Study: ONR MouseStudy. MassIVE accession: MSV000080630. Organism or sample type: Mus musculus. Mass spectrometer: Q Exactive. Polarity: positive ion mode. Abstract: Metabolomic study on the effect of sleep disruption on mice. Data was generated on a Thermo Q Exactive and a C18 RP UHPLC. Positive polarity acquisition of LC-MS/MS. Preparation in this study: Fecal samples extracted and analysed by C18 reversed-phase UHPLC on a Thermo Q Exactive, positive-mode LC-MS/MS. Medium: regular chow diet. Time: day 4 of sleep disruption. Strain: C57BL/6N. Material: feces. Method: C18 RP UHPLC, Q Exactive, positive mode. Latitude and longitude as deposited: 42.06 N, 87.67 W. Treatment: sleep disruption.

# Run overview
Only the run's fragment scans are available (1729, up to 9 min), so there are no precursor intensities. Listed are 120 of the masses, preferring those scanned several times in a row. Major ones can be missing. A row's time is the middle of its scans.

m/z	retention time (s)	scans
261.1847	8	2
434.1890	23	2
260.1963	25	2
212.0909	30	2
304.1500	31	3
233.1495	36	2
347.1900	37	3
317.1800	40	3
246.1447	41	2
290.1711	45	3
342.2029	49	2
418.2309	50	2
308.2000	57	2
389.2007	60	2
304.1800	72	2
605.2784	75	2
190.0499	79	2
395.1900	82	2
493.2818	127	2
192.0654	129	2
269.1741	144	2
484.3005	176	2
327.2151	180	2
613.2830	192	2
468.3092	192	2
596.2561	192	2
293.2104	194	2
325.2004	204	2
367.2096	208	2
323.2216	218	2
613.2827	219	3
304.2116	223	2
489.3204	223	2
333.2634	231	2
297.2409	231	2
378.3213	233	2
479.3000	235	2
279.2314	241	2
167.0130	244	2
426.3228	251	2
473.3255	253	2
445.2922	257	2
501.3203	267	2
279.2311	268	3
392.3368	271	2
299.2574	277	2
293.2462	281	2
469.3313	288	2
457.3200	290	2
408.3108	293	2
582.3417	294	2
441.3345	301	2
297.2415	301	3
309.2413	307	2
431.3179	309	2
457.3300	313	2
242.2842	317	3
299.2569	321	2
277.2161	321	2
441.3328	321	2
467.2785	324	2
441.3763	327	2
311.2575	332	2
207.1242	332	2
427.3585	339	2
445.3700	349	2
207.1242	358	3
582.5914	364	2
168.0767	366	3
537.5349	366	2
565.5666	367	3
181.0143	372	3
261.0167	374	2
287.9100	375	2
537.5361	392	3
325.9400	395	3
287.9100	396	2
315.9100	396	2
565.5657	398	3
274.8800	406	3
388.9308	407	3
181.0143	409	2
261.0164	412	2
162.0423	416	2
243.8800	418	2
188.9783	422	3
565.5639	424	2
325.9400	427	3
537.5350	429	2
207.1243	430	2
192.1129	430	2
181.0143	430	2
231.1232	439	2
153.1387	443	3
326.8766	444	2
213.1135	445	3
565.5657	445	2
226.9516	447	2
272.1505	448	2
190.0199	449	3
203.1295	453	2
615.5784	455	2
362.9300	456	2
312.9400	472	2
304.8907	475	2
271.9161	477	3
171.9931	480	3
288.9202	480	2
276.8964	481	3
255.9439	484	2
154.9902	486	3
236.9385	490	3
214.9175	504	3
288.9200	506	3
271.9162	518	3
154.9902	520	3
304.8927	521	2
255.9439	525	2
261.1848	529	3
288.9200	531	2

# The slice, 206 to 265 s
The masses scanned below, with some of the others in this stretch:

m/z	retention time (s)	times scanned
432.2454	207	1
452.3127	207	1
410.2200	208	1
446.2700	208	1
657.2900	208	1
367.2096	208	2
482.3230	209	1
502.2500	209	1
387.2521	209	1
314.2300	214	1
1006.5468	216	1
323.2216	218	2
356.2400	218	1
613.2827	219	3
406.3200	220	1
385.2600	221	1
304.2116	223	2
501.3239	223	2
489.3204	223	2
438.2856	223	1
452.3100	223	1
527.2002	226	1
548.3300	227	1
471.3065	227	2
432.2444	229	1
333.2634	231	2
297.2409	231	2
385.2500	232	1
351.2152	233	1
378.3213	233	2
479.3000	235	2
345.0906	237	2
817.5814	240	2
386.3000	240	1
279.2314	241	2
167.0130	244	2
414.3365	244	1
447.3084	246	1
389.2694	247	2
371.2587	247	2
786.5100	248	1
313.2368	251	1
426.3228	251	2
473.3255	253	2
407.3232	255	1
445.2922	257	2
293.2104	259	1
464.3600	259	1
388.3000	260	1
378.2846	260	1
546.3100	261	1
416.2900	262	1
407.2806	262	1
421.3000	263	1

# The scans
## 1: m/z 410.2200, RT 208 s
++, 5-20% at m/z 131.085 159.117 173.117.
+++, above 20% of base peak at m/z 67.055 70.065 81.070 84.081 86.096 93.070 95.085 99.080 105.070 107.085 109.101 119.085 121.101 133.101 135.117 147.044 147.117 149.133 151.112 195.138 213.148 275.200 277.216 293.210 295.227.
Low-mass fragments fit 159.117 C12H15+, 149.133 C11H17+, 147.117 C11H15+, 135.117 C10H15+, 133.101 C10H13+, 131.085 C10H11+, 121.101 C9H13+, 119.085 C9H11+, 109.101 C8H13+, 107.085 C8H11+, 105.070 C8H9+, 95.085 C7H11+, 93.070 C7H9+, 86.096 C5H12N+, 84.081 C5H10N+, 81.070 C6H9+, 70.065 C4H8N+, 67.055 C5H7+. Possible markers: 86.096 (leucine or isoleucine immonium), 84.081 (lysine or pipecolate immonium), 70.065 (proline immonium). Tentative formulas, best first: C21H32NO7+, score 0.14. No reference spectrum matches.

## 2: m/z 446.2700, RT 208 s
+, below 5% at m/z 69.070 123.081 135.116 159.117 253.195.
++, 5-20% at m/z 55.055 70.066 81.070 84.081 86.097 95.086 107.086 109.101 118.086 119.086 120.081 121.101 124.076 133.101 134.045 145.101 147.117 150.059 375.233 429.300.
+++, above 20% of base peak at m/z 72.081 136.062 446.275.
Low-mass fragments fit 159.117 C12H15+, 147.117 C11H15+, 145.101 C11H13+, 133.101 C10H13+, 121.101 C9H13+, 120.081 C8H10N+, 119.086 C9H11+, 118.086 C5H12NO2+, 109.101 C8H13+, 107.086 C8H11+, 95.086 C7H11+, 86.097 C5H12N+, 84.081 C5H10N+, 81.070 C6H9+, 72.081 C4H10N+, 70.066 C4H8N+, 69.070 C5H9+, 55.055 C4H7+. Possible markers: 120.081 (phenylalanine immonium), 86.097 (leucine or isoleucine immonium), 84.081 (lysine or pipecolate immonium). Formula: undetermined. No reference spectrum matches.

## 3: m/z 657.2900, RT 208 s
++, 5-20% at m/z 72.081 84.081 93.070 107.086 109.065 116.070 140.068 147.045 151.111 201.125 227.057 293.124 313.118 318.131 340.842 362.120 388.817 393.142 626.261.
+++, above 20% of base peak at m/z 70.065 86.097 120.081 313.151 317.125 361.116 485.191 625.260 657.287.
C34H42N4NaO8+; most likely C34H42N4O8 as [M+Na]+. No structure assigned. (p = 0.79).
Assigned peaks: 657.287 precursor | 625.260 C33H38N4NaO7+ | 151.111 C10H15O+ | 147.045 C9H7O2+ | 140.068 C5H11NNaO2+ | 120.081 C8H10N+ | 116.070 C5H10NO2+ | 109.065 C7H9O+ | 107.086 C8H11+ | 93.070 C7H9+ | 86.097 C5H12N+ | 84.081 C5H10N+ | 72.081 C4H10N+ | 70.065 C4H8N+
Chance of each structure for C34H42N4O8 [M+Na]+: CCC1=C(C)C(Cc2[nH]c(C3c4[nH]c(CC5NC(=O)C(C)=C5CCO)c(C)c4C(=O)C3C(=O)OC)c(CCC(=O)O)c2C)NC1=O (in silico) (16%) | other (84%)

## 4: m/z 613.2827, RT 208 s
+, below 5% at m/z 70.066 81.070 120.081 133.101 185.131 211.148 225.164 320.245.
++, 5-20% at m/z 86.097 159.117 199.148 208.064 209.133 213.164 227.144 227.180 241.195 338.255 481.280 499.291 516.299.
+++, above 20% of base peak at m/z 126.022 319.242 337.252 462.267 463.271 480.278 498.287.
Tentatively 3-Sulfocholyltaurine, CC(CCC(=O)NCCS(=O)(=O)O)C1CCC2C3C(O)CC4CC(OS(=O)(=O)O)CCC4(C)C3CC(O)C12C or a related isomer (C26H45NO10S2, [M+NH4]+). (p = 0.52). Class: Steroids and steroid derivatives.
Assigned peaks: 516.299 C26H46NO7S+ | 241.195 C18H25+ | 227.180 C17H23+ | 227.144 C16H19O+ | 213.164 C16H21+ | 211.148 C16H19+ | 208.064 C7H14NO4S+ | 199.148 C15H19+ | 185.131 C14H17+ | 159.117 C12H15+ | 126.022 C2H8NO3S+ | 120.081 C8H10N+ | 86.097 C5H12N+ | 81.070 C6H9+ | 70.066 C4H8N+
Chance of each structure for C26H45NO10S2 [M+NH4]+: 3-Sulfocholyltaurine, CC(CCC(=O)NCCS(=O)(=O)O)C1CCC2C3C(O)CC4CC(OS(=O)(=O)O)CCC4(C)C3CC(O)C12C (28%) | CC(CCC(=O)NCCS(=O)(=O)O)C1CCC2C3C(OS(=O)(=O)O)CC4CC(O)CCC4(C)C3CC(O)C12C (14%) | CC(CCC(=O)NCCS(=O)(=O)O)C1CCC2C3C(O)CC4CC(O)CCC4(C)C3CC(OS(=O)(=O)O)C12C (in silico) (3%) | other (55%)

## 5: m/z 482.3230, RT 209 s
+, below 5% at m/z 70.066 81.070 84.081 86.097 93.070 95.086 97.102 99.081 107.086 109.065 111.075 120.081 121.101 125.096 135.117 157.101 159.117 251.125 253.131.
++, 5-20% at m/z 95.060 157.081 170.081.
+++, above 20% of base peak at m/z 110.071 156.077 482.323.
Low-mass fragments fit 95.060 C5H7N2+. Tentative formulas, best first: C25H44N3O6+, score 0.35. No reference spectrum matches.

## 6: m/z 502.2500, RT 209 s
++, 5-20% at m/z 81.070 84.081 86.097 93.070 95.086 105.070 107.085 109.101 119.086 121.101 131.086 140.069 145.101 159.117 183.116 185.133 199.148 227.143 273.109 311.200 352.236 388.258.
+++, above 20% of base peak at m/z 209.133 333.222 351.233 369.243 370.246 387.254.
C24H40NO8S+; most likely C24H36O8S as [M+NH4]+. No structure assigned. (p = 0.95). Class: Steroids and steroid derivatives.
Assigned peaks: 387.254 C21H39O4S+ | 351.233 C21H35O2S+ | 311.200 C21H27O2+ | 227.143 C16H19O+ | 209.133 C16H17+ | 199.148 C15H19+ | 185.133 C14H17+ | 183.116 C14H15+ | 159.117 C12H15+ | 145.101 C11H13+ | 131.086 C10H11+ | 121.101 C9H13+ | 119.086 C9H11+ | 109.101 C8H13+ | 107.085 C8H11+ | 105.070 C8H9+ | 95.086 C7H11+ | 93.070 C7H9+ | 81.070 C6H9+

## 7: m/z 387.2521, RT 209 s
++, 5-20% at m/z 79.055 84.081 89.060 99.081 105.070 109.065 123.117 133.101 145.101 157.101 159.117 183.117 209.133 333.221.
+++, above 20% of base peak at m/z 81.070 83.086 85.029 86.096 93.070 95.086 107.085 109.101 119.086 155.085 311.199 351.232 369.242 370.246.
Losses from the precursor: H2O to 369.242, 2 H2O to 351.232, 3 H2O to 333.221. Low-mass fragments fit 159.117 C12H15+, 157.101 C12H13+, 155.085 C12H11+, 145.101 C11H13+, 133.101 C10H13+, 123.117 C9H15+, 119.086 C9H11+, 109.101 C8H13+, 107.085 C8H11+, 105.070 C8H9+, 95.086 C7H11+, 93.070 C7H9+, 89.060 C4H9O2+, 86.096 C5H12N+, 85.029 C4H5O2+, 84.081 C5H10N+, 83.086 C6H11+, 81.070 C6H9+, 79.055 C6H7+. Possible markers: 89.060 (polyethylene glycol unit), 86.096 (leucine or isoleucine immonium), 84.081 (lysine or pipecolate immonium). Formula: undetermined. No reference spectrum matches.

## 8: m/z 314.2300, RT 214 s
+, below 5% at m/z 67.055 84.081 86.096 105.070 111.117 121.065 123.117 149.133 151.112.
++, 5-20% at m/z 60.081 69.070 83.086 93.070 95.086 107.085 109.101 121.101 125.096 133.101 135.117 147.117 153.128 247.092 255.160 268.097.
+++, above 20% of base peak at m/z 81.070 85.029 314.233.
Ion formula probably C17H32NO4+. A better scan would help confirm this. (p = 0.54).
Assigned peaks: 314.233 precursor | 255.160 C14H23O4+ | 153.128 C10H17O+ | 151.112 C10H15O+ | 149.133 C11H17+ | 147.117 C11H15+ | 135.117 C10H15+ | 133.101 C10H13+ | 125.096 C8H13O+ | 123.117 C9H15+ | 121.101 C9H13+ | 111.117 C8H15+ | 109.101 C8H13+ | 107.085 C8H11+ | 105.070 C8H9+ | 95.086 C7H11+ | 93.070 C7H9+ | 86.096 C5H12N+ | 85.029 C4H5O2+ | 84.081 C5H10N+ | 83.086 C6H11+ | 81.070 C6H9+ | 69.070 C5H9+ | 67.055 C5H7+ | 60.081 C3H10N+

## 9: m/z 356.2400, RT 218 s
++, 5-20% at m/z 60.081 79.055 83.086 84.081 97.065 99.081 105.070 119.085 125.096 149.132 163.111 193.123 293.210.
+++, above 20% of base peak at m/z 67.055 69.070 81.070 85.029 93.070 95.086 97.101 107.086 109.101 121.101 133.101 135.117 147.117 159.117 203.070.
Low-mass fragments fit 159.117 C12H15+, 149.132 C11H17+, 147.117 C11H15+, 135.117 C10H15+, 133.101 C10H13+, 121.101 C9H13+, 119.085 C9H11+, 109.101 C8H13+, 107.086 C8H11+, 105.070 C8H9+, 97.101 C7H13+, 95.086 C7H11+, 93.070 C7H9+, 85.029 C4H5O2+, 84.081 C5H10N+, 83.086 C6H11+, 81.070 C6H9+, 79.055 C6H7+, 69.070 C5H9+, 67.055 C5H7+, 60.081 C3H10N+. Possible markers: 85.029 (the acylcarnitine marker), 84.081 (lysine or pipecolate immonium). Formula: undetermined. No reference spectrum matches.

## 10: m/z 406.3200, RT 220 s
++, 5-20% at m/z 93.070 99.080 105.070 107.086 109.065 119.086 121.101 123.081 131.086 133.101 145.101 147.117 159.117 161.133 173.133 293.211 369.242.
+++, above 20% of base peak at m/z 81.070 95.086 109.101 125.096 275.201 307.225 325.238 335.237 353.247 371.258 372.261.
Low-mass fragments fit 173.133 C13H17+, 161.133 C12H17+, 159.117 C12H15+, 147.117 C11H15+, 145.101 C11H13+, 133.101 C10H13+, 131.086 C10H11+, 121.101 C9H13+, 119.086 C9H11+, 109.101 C8H13+, 107.086 C8H11+, 105.070 C8H9+, 95.086 C7H11+, 93.070 C7H9+, 81.070 C6H9+. Formula: undetermined. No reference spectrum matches.

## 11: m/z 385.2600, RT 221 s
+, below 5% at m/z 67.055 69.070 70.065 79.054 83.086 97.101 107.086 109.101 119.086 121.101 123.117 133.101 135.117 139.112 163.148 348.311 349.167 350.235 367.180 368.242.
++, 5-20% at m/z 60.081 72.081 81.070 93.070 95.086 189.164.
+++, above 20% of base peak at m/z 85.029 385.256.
Low-mass fragments fit 163.148 C12H19+, 135.117 C10H15+, 133.101 C10H13+, 123.117 C9H15+, 121.101 C9H13+, 109.101 C8H13+, 107.086 C8H11+, 97.101 C7H13+, 95.086 C7H11+, 93.070 C7H9+, 85.029 C4H5O2+, 83.086 C6H11+, 81.070 C6H9+, 79.054 C6H7+, 72.081 C4H10N+, 70.065 C4H8N+, 67.055 C5H7+, 60.081 C3H10N+. Possible markers: 85.029 (the acylcarnitine marker). Formula: undetermined. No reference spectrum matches.

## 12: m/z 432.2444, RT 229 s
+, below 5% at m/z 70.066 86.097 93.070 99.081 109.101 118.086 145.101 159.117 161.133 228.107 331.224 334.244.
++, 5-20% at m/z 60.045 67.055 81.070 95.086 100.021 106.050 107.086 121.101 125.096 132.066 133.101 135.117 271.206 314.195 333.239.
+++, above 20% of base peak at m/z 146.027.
Ion formula probably C21H38NO6S+. A better scan would help confirm this. (p = 0.70).
Assigned peaks: 271.206 C19H27O+ | 161.133 C12H17+ | 159.117 C12H15+ | 146.027 C5H8NO2S+ | 135.117 C10H15+ | 133.101 C10H13+ | 132.066 C5H10NO3+ | 125.096 C8H13O+ | 121.101 C9H13+ | 109.101 C8H13+ | 107.086 C8H11+ | 106.050 C3H8NO3+ | 100.021 C4H6NS+ | 99.081 C6H11O+ | 95.086 C7H11+ | 93.070 C7H9+ | 86.097 C5H12N+ | 81.070 C6H9+ | 67.055 C5H7+ | 60.045 C2H6NO+

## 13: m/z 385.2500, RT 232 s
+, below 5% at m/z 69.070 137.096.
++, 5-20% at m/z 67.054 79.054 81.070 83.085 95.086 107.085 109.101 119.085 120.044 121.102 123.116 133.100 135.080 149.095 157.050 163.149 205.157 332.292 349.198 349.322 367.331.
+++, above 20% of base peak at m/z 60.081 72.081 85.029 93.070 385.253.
Low-mass fragments fit 163.149 C12H19+, 121.102 C9H13+, 107.085 C8H11+, 95.086 C7H11+, 93.070 C7H9+, 85.029 C4H5O2+, 83.085 C6H11+, 81.070 C6H9+, 79.054 C6H7+, 72.081 C4H10N+, 69.070 C5H9+, 67.054 C5H7+, 60.081 C3H10N+. Possible markers: 85.029 (the acylcarnitine marker). Tentative formulas, best first: C23H33N2O3+, score 0.15. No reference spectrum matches.

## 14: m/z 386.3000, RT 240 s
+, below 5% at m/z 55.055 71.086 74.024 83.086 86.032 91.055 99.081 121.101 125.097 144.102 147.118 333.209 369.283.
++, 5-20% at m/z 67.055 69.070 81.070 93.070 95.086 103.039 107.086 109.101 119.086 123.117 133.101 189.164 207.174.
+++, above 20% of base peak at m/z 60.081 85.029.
Low-mass fragments fit 133.101 C10H13+, 123.117 C9H15+, 119.086 C9H11+, 109.101 C8H13+, 107.086 C8H11+, 103.039 C4H7O3+, 95.086 C7H11+, 93.070 C7H9+, 85.029 C4H5O2+, 81.070 C6H9+, 69.070 C5H9+, 67.055 C5H7+, 60.081 C3H10N+. Possible markers: 85.029 (the acylcarnitine marker). Tentative formulas, best first: C20H40N3O4+, score 0.27. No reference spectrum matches.

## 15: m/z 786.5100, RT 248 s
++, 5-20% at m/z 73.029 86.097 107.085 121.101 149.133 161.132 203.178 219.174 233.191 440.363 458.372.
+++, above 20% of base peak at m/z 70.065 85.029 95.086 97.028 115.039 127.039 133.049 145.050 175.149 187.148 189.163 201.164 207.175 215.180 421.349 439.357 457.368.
Low-mass fragments fit 161.132 C12H17+, 149.133 C11H17+, 121.101 C9H13+, 115.039 C5H7O3+, 107.085 C8H11+, 95.086 C7H11+, 86.097 C5H12N+, 85.029 C4H5O2+, 73.029 C3H5O2+, 70.065 C4H8N+. Possible markers: 70.065 (proline immonium). Formula: undetermined. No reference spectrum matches.

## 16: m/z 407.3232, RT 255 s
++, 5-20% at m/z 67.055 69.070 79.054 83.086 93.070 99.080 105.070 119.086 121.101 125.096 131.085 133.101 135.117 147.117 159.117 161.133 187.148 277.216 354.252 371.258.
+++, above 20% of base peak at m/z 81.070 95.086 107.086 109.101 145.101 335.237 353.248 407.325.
C22H44N2NaO3+; most likely C22H44N2O3 as [M+Na]+. No structure assigned. Another ion of the same compound would help confirm this. (p = 0.91).
Assigned peaks: 407.325 precursor | 277.216 C16H30NaO2+ | 187.148 C14H19+ | 161.133 C12H17+ | 159.117 C12H15+ | 147.117 C11H15+ | 145.101 C11H13+ | 135.117 C10H15+ | 133.101 C10H13+ | 131.085 C10H11+ | 125.096 C8H13O+ | 121.101 C9H13+ | 119.086 C9H11+ | 109.101 C8H13+ | 107.086 C8H11+ | 105.070 C8H9+ | 99.080 C6H11O+ | 95.086 C7H11+ | 93.070 C7H9+ | 83.086 C6H11+ | 81.070 C6H9+ | 79.054 C6H7+ | 69.070 C5H9+ | 67.055 C5H7+

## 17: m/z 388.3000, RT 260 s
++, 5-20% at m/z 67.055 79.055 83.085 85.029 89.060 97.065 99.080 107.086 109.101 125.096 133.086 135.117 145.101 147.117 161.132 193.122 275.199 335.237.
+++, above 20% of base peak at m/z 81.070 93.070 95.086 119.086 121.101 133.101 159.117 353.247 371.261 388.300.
Low-mass fragments fit 159.117 C12H15+, 147.117 C11H15+, 145.101 C11H13+, 135.117 C10H15+, 133.101 C10H13+, 121.101 C9H13+, 119.086 C9H11+, 109.101 C8H13+, 107.086 C8H11+, 95.086 C7H11+, 93.070 C7H9+, 89.060 C4H9O2+, 85.029 C4H5O2+, 83.085 C6H11+, 81.070 C6H9+, 79.055 C6H7+, 67.055 C5H7+. Possible markers: 89.060 (polyethylene glycol unit). Formula: undetermined. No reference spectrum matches.

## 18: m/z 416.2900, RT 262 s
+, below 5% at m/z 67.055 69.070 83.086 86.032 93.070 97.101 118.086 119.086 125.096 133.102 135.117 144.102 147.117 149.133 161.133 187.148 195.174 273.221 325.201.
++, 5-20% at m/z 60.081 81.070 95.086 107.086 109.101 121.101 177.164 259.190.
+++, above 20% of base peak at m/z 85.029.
Low-mass fragments fit 121.101 C9H13+, 109.101 C8H13+, 107.086 C8H11+, 95.086 C7H11+, 85.029 C4H5O2+, 81.070 C6H9+, 60.081 C3H10N+. Possible markers: 85.029 (the acylcarnitine marker). Tentative formulas, best first: C24H38N3O3+, score 0.23. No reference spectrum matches.

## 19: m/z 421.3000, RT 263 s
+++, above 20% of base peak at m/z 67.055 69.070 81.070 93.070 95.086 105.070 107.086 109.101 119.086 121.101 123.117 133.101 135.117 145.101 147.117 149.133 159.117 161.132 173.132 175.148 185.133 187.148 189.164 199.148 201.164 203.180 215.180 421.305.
Low-mass fragments fit 173.132 C13H17+, 161.132 C12H17+, 159.117 C12H15+, 149.133 C11H17+, 147.117 C11H15+, 145.101 C11H13+, 135.117 C10H15+, 133.101 C10H13+, 123.117 C9H15+, 121.101 C9H13+, 119.086 C9H11+, 109.101 C8H13+, 107.086 C8H11+, 105.070 C8H9+, 95.086 C7H11+, 93.070 C7H9+, 81.070 C6H9+, 69.070 C5H9+, 67.055 C5H7+. Tentative formulas, best first: C22H45O5S+, score 0.29. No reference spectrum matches.

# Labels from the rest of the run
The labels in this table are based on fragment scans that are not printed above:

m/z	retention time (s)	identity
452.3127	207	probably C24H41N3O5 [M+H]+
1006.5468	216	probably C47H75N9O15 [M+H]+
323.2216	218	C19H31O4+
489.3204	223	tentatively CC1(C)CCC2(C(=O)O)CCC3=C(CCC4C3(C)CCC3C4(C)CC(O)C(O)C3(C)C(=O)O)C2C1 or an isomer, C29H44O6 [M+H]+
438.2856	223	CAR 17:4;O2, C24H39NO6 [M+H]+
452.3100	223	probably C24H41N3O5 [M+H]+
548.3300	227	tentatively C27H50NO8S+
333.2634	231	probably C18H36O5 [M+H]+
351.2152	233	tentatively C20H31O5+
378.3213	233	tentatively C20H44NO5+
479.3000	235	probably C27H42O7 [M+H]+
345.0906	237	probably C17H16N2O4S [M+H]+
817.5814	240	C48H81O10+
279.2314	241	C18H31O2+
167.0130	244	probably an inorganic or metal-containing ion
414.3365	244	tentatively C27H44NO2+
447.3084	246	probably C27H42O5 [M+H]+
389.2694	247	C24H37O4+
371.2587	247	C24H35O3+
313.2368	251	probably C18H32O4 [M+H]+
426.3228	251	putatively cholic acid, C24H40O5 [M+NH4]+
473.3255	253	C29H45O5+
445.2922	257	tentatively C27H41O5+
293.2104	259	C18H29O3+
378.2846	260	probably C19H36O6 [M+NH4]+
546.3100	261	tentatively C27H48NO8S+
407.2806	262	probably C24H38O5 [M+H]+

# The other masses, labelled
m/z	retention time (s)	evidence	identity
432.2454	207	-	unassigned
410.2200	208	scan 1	unassigned
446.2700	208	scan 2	unassigned
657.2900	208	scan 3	probably C34H42N4O8 [M+Na]+
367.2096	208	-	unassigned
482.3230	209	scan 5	unassigned
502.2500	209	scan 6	probably C24H36O8S [M+NH4]+
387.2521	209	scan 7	unassigned
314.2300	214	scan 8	tentatively C17H32NO4+
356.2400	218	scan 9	unassigned
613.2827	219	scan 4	tentatively 3-Sulfocholyltaurine or an isomer, C26H45NO10S2 [M+NH4]+
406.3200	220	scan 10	unassigned
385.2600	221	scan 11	unassigned
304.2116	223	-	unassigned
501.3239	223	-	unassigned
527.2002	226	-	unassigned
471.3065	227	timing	probably [M+H-H2O]+ of the molecule that gives 489.3204 (C29H44O6)
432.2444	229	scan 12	tentatively C21H38NO6S+
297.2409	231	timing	probably [M+H-2H2O]+ of the molecule that gives 333.2634 (C18H36O5)
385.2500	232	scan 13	unassigned
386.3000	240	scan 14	unassigned
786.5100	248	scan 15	unassigned
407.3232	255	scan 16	probably C22H44N2O3 [M+Na]+
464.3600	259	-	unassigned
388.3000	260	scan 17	unassigned
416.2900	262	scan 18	unassigned
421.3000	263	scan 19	unassigned

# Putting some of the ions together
- At 223 s, 2 masses probably come from one molecule, tentatively CC1(C)CCC2(C(=O)O)CCC3=C(CCC4C3(C)CCC3C4(C)CC(O)C(O)C3(C)C(=O)O)C2C1 or an isomer (C29H44O6): 489.3204 [M+H]+ and 471.3065 [M+H-H2O]+.
- At 231 s, 2 masses probably come from one molecule, C18H36O5: 333.2634 [M+H]+ and 297.2409 [M+H-2H2O]+.